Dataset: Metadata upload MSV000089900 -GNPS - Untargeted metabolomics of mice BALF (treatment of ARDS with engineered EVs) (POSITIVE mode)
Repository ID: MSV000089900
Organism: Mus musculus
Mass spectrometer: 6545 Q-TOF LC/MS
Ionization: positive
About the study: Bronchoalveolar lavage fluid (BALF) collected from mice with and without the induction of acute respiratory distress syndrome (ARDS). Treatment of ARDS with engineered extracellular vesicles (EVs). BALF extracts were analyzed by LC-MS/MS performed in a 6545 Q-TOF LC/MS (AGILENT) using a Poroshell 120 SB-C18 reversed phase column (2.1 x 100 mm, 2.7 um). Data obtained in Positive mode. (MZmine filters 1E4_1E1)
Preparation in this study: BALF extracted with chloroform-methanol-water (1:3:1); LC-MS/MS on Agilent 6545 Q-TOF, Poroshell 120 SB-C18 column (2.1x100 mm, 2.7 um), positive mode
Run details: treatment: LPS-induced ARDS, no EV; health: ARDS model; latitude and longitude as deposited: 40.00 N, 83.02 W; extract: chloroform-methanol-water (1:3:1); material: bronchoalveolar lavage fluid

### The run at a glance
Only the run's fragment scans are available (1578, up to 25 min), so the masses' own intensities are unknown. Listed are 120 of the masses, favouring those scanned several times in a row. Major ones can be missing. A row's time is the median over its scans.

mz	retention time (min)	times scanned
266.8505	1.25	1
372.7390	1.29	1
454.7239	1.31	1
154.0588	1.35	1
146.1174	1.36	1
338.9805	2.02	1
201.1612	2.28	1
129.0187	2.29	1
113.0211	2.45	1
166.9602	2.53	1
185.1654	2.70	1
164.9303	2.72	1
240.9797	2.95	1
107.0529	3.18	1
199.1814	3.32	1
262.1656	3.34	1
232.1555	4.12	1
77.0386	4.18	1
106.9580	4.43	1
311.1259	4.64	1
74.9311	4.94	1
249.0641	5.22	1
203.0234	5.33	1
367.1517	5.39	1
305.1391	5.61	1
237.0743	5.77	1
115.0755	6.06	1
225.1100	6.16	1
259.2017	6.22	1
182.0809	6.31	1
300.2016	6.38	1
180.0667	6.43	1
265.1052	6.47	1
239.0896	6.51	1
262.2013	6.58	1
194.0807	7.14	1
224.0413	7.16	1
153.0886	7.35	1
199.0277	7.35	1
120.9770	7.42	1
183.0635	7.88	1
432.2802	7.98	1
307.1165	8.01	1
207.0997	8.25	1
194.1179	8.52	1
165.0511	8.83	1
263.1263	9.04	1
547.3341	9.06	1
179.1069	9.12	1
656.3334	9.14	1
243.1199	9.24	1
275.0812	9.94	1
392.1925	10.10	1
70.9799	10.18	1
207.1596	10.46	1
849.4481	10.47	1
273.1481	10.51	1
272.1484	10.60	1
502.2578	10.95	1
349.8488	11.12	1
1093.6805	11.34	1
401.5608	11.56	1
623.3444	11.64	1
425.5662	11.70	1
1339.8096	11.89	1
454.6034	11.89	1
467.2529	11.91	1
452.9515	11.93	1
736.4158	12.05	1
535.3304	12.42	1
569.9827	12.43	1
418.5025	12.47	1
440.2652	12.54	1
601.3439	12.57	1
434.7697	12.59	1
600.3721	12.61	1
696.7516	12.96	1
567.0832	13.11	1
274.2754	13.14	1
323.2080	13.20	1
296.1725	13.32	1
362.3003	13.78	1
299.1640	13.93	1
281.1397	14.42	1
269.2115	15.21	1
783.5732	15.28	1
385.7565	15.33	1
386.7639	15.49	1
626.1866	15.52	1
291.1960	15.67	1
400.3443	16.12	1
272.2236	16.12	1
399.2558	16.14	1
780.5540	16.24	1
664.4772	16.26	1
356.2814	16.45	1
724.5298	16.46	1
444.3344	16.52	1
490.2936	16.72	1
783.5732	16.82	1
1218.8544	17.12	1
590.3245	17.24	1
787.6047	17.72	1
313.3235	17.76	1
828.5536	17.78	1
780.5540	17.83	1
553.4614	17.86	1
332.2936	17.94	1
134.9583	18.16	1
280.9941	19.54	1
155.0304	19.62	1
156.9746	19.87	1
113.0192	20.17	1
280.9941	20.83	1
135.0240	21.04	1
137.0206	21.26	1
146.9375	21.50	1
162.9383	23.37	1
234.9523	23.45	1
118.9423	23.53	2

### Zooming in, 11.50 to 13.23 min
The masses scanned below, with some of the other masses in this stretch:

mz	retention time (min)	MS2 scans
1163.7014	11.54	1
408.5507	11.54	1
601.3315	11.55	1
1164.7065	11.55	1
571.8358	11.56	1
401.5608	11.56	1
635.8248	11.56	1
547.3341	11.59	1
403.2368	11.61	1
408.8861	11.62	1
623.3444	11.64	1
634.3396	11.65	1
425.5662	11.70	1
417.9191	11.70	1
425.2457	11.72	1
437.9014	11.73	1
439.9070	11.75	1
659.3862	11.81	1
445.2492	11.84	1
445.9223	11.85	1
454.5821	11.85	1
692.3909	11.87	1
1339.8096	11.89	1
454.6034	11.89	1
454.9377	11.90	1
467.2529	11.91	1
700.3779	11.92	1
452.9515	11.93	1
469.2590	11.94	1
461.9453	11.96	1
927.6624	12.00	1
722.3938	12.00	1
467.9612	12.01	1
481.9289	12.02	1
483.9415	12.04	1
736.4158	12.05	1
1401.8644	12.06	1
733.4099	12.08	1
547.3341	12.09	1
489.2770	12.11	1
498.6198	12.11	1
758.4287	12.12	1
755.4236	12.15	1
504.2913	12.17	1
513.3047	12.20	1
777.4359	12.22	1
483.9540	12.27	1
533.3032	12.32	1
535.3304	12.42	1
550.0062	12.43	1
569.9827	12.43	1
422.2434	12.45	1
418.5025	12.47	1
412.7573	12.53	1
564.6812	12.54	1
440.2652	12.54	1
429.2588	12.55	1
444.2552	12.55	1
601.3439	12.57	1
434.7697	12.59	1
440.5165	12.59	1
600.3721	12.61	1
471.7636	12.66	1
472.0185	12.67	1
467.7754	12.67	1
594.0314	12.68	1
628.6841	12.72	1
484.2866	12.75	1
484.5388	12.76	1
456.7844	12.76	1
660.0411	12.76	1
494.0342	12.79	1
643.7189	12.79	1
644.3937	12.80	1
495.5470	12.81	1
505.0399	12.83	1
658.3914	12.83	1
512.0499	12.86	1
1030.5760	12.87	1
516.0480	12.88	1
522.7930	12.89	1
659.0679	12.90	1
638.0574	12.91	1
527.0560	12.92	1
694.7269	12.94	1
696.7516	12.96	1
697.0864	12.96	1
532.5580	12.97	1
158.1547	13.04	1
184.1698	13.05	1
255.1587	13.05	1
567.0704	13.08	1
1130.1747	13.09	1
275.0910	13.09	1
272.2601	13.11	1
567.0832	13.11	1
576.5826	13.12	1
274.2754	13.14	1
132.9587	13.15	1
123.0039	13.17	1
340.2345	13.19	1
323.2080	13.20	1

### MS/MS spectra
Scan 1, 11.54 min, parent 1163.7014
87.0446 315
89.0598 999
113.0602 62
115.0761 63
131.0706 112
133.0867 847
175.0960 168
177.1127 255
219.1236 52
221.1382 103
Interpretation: Tentative composition C52H107O27+.
Peaks: 87.0446 = C4H7O2+ | 89.0598 = C4H9O2+ | 113.0602 = C6H9O2+ | 115.0761 = C6H11O2+ | 131.0706 = C6H11O3+ | 133.0867 = C6H13O3+ | 175.0960 = C8H15O4+ | 177.1127 = C8H17O4+ | 219.1236 = C10H19O5+ | 221.1382 = C10H21O5+

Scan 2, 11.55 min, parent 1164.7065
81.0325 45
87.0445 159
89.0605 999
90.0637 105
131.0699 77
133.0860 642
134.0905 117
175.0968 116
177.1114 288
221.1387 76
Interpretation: Likely formula C52H106O27 ([M+H]+, ion C52H107O27+). What was isolated is the M+1 isotope of that ion.

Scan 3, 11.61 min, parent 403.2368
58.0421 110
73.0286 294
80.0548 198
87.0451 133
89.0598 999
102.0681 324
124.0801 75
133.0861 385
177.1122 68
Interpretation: No annotation.

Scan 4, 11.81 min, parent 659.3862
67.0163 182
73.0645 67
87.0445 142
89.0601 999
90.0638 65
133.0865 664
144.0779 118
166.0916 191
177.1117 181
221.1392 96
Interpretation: No annotation.

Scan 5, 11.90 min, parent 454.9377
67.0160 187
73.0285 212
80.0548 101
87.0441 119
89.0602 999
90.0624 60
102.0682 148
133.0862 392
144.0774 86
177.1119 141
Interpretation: No confident match or formula.

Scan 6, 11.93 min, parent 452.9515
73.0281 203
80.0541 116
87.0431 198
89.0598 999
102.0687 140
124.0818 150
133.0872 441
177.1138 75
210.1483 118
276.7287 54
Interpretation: Unknown.

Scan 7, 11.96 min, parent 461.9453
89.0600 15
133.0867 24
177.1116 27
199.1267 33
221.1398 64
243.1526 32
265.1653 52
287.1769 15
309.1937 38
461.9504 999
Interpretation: Unknown.

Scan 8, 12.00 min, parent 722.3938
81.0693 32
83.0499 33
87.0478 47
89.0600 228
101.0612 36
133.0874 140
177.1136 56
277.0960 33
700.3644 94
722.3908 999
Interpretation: Unknown.

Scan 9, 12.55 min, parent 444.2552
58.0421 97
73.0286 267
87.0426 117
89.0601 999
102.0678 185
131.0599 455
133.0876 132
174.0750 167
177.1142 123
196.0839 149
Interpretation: Unknown.

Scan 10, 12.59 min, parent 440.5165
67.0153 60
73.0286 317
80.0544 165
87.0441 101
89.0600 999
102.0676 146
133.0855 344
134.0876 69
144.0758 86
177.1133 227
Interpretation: Unknown.

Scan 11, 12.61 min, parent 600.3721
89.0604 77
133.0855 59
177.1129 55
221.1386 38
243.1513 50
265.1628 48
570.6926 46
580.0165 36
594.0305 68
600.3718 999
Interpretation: Not annotated.

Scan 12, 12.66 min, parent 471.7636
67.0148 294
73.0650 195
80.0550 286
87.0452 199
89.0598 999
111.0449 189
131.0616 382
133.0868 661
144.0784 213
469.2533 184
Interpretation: Unknown.

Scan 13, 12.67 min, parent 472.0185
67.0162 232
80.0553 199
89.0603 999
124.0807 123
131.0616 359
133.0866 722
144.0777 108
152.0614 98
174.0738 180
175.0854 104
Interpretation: No confident match or formula.

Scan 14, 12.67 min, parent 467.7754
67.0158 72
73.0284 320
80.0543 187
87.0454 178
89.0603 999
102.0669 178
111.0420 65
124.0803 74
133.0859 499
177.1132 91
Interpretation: No confident match or formula.

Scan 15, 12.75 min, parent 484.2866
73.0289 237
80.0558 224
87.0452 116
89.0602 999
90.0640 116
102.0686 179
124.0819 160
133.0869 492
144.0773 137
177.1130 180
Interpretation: Unknown.

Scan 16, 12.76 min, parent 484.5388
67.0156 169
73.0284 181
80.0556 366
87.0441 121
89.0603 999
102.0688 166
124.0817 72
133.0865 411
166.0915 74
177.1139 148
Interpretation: Unassigned.

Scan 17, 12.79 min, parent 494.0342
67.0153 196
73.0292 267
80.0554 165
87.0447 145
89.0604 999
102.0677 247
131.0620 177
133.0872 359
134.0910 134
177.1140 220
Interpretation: No confident match or formula.

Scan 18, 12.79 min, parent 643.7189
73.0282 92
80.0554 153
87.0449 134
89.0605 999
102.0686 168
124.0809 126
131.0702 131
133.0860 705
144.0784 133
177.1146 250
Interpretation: Unknown.

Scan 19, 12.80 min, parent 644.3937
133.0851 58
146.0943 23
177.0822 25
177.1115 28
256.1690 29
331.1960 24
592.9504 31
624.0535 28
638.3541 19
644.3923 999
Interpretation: No confident match or formula.

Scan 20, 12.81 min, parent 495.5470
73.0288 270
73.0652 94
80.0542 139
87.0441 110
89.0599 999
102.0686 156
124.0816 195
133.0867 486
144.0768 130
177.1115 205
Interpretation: Not annotated.

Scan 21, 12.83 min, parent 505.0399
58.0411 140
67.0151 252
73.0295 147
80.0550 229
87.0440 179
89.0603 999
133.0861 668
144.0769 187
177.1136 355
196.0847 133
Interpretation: Not annotated.

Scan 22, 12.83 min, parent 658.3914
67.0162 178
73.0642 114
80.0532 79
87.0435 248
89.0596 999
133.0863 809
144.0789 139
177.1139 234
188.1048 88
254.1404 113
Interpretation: No annotation.

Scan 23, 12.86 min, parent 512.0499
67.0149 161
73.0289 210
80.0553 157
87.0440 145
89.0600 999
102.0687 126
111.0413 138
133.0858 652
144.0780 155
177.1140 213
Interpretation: Unassigned.

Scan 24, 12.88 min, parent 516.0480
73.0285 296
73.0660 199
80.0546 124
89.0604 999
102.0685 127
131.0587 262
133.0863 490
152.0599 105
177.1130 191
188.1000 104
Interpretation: No annotation.

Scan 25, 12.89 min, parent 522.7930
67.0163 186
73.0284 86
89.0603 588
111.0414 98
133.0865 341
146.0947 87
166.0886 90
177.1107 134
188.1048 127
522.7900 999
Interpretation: Unknown.

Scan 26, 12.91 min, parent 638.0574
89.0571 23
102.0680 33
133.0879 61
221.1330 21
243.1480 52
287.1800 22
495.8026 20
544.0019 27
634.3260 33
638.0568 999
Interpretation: Not annotated.

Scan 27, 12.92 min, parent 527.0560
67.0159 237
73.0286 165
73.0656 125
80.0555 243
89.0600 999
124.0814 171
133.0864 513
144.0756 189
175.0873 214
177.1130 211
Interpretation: Unknown.

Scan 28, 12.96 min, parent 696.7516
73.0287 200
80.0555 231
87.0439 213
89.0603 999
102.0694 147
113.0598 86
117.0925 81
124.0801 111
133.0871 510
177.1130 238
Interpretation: Not annotated.

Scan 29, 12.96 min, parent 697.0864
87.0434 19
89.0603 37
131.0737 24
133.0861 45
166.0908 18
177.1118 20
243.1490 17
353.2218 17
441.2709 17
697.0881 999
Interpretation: Unknown.

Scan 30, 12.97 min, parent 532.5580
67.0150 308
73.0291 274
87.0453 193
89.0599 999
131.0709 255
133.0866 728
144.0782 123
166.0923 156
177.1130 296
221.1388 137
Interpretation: Unassigned.

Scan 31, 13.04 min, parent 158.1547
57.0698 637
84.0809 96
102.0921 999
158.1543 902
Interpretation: Likely formula C9H19NO ([M+H]+, ion C9H20NO+).
Peaks: 57.0698 = C4H9+ | 84.0809 = C5H10N+ (C4H10O lost) | 102.0921 = C5H12NO+ (C4H8 lost) | 158.1543 = precursor
Ranked candidates for C9H19NO [M+H]+: N,N-dibutylformamide, CCCCN(C=O)CCCC: 0.10 | none of these: 0.90

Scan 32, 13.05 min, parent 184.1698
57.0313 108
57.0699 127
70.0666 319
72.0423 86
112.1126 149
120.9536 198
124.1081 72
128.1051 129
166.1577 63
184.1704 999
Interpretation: Likely formula C11H21NO ([M+H]+, ion C11H22NO+).
Peaks: 57.0699 = C4H9+ | 70.0666 = C4H8N+ | 112.1126 = C7H14N+ (C4H8O lost) | 166.1577 = C11H20N+ (H2O lost) | 184.1704 = precursor
Ranked candidates for C11H21NO [M+H]+: CC(C)C1OCN2C(C)CCCC12: 0.34 | none of these: 0.66

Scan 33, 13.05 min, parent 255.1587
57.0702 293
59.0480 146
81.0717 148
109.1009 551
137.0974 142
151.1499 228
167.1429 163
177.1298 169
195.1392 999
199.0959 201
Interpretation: Likely formula C14H22O4 ([M+H]+, ion C14H23O4+). This scan alone may not settle the call.
Peaks: 57.0702 = C4H9+ | 59.0480 = C3H7O+ | 81.0717 = C6H9+ | 109.1009 = C8H13+ | 137.0974 = C9H13O+ | 151.1499 = C11H19+ | 167.1429 = C11H19O+ (C3H4O3 lost) | 195.1392 = C12H19O2+ (C2H4O2 lost) | 199.0959 = C10H15O4+ (C4H8 lost)

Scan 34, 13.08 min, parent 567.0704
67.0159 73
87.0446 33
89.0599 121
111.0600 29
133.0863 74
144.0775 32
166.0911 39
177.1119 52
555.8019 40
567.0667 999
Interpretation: Unassigned.

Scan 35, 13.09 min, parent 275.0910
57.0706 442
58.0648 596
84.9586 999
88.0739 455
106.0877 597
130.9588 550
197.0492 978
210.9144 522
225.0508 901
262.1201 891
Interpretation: Composition C13H16NaO5+; not identified further. This ion alone may not settle the call. Much of the strong signal is not assigned to this ion.

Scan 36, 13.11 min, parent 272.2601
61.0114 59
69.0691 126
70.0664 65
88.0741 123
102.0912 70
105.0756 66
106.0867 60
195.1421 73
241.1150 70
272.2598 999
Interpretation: Likely formula C16H33NO2 ([M+H]+, ion C16H34NO2+).

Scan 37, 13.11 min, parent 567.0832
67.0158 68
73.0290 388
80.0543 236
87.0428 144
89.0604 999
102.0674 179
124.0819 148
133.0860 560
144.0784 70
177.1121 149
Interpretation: No confident match or formula.

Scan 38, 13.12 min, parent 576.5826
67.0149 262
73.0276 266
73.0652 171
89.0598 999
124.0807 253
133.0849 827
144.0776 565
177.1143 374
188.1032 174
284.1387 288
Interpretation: No confident match or formula.

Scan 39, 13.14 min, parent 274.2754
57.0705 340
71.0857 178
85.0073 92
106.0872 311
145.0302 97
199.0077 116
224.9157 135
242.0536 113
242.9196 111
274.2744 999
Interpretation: Likely formula C16H35NO2 ([M+H]+, ion C16H36NO2+).

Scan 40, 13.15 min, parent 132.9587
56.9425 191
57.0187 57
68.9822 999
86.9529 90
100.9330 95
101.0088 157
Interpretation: Reads as inorganic or metal-containing ion.

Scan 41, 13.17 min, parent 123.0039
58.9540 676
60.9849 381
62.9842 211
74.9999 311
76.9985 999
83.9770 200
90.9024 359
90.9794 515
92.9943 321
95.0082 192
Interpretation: Reads as inorganic or metal-containing ion. This scan alone may not settle the call.

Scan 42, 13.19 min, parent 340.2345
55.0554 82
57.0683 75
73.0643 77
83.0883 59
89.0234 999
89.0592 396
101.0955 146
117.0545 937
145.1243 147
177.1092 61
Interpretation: [M+NH4]+ of C15H30O7, probably 2-[2-[2-(2-butoxyethoxy)ethoxy]ethoxy]ethyl ethyl carbonate, CCCCOCCOCCOCCOCCOC(=O)OCC. Class: Organic carbonic acids and derivatives.
Peaks: 55.0554 = C4H7+ | 57.0683 = C4H9+ (piece *CCCC) | 73.0643 = C4H9O+ (piece *OCCCC) | 89.0234 = C3H5O3+ | 89.0592 = C4H9O2+ | 101.0955 = C6H13O+ (piece *CCOCCCC) | 117.0545 = C5H9O3+ (piece *CCOC(=O)OCC) | 145.1243 = C8H17O2+ (piece *CCOCCOCCCC)
Ranked candidates for C15H30O7 [M+NH4]+: 2-[2-[2-(2-butoxyethoxy)ethoxy]ethoxy]ethyl ethyl carbonate, CCCCOCCOCCOCCOCCOC(=O)OCC: 0.74 | none of these: 0.26

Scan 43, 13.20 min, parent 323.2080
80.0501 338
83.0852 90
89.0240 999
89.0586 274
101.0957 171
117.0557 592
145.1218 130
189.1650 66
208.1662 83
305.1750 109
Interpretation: Comes out with scan 42, and together they fit one molecule, C15H30O7, as [M+NH4]+ there and [M+H]+ here. [M+H]+ of C15H30O7; best candidate, uncertain: 2-[2-[2-(2-butoxyethoxy)ethoxy]ethoxy]ethyl ethyl carbonate, CCCCOCCOCCOCCOCCOC(=O)OCC. Class: Organic carbonic acids and derivatives.
Peaks: 83.0852 = C6H11+ | 89.0240 = C3H5O3+ | 89.0586 = C4H9O2+ | 101.0957 = C6H13O+ | 117.0557 = C5H9O3+ | 145.1218 = C8H17O2+ | 189.1650 = C14H21+
Ranked candidates for C15H30O7 [M+H]+: 2-[2-[2-(2-butoxyethoxy)ethoxy]ethoxy]ethyl ethyl carbonate, CCCCOCCOCCOCCOCCOC(=O)OCC: 0.69 | none of these: 0.31

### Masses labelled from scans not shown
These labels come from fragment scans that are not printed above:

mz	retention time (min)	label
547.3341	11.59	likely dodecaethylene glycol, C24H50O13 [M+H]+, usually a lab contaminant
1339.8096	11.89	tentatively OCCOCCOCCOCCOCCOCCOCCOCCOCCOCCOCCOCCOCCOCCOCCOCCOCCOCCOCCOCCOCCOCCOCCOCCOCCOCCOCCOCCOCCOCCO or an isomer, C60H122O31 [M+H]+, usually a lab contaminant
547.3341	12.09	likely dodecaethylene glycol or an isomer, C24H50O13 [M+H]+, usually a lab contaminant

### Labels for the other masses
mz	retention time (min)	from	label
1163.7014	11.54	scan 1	tentatively C52H107O27+
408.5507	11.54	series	probably an ethoxylated polymer, in a series with steps of C2H4O
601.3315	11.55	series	probably an ethoxylated polymer, in a series with steps of C2H4O
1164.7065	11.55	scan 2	perhaps an isotope peak of C52H107O27+
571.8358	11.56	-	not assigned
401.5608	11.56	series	probably an ethoxylated polymer, in a series with steps of C2H4O
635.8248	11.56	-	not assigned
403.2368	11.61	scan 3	not assigned
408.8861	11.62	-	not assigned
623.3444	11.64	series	probably an ethoxylated polymer, in a series with steps of C2H4O
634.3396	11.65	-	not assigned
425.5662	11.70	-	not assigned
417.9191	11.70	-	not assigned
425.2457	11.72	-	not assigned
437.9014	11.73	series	probably an ethoxylated polymer, in a series with steps of C2H4O
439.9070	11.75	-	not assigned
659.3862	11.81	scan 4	not assigned
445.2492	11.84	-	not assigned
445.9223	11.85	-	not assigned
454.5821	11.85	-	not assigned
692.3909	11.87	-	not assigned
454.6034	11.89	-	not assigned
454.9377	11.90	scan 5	not assigned
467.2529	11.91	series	probably an ethoxylated polymer, in a series with steps of C2H4O
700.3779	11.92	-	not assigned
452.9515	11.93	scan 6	not assigned
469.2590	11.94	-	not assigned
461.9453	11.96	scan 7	not assigned
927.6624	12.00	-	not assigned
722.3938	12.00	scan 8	not assigned
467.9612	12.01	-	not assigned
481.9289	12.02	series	probably an ethoxylated polymer, in a series with steps of C2H4O
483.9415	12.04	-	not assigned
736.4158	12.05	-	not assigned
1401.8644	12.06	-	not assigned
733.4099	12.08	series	probably an ethoxylated polymer, in a series with steps of C2H4O
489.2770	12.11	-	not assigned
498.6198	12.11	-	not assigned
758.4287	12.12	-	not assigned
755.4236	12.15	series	probably an ethoxylated polymer, in a series with steps of C2H4O
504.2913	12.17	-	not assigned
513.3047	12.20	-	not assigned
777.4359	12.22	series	probably an ethoxylated polymer, in a series with steps of C2H4O
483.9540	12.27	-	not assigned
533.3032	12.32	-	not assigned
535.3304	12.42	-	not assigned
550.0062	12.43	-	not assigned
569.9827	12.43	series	probably an ethoxylated polymer, in a series with steps of C2H4O
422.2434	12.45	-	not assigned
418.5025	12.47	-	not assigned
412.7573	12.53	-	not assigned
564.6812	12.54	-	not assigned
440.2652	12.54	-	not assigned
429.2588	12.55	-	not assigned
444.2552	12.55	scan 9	not assigned
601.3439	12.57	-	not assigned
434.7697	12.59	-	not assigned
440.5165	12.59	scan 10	not assigned
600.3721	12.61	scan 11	not assigned
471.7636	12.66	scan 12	not assigned
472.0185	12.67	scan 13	not assigned
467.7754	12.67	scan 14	not assigned
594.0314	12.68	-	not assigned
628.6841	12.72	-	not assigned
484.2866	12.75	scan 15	not assigned
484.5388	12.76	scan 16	not assigned
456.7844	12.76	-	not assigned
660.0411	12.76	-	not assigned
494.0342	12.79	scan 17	not assigned
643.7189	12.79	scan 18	not assigned
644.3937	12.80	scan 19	not assigned
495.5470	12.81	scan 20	not assigned
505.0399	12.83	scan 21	not assigned
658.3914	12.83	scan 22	not assigned
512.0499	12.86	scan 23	not assigned
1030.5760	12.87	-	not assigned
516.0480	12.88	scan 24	not assigned
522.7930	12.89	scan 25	not assigned
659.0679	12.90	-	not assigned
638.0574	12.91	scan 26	not assigned
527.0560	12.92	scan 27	not assigned
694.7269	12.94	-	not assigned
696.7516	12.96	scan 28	not assigned
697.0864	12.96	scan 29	not assigned
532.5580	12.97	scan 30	not assigned
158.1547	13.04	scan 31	probably C9H19NO [M+H]+
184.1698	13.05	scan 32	probably C11H21NO [M+H]+
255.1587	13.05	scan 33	probably C14H22O4 [M+H]+
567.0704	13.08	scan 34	not assigned
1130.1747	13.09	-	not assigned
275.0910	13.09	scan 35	probably C13H16NaO5+ (the spectrum may be mixed)
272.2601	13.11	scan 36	probably C16H33NO2 [M+H]+
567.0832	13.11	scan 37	not assigned
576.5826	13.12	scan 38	not assigned
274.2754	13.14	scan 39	probably C16H35NO2 [M+H]+
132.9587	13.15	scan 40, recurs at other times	probably an inorganic or metal-containing ion (perhaps background, or a peak's tail)
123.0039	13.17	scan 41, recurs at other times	probably an inorganic or metal-containing ion (perhaps background, or a peak's tail)
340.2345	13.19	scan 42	likely 2-[2-[2-(2-butoxyethoxy)ethoxy]ethoxy]ethyl ethyl carbonate, C15H30O7 [M+NH4]+, usually a lab contaminant
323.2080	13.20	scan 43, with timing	probably [M+H]+ of the molecule that gives 340.2345 (C15H30O7), usually a lab contaminant

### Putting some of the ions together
- At 13.19 min, 2 masses probably come from one molecule, likely 2-[2-[2-(2-butoxyethoxy)ethoxy]ethoxy]ethyl ethyl carbonate (C15H30O7), usually a lab contaminant: 340.2345 [M+NH4]+ and 323.2080 [M+H]+.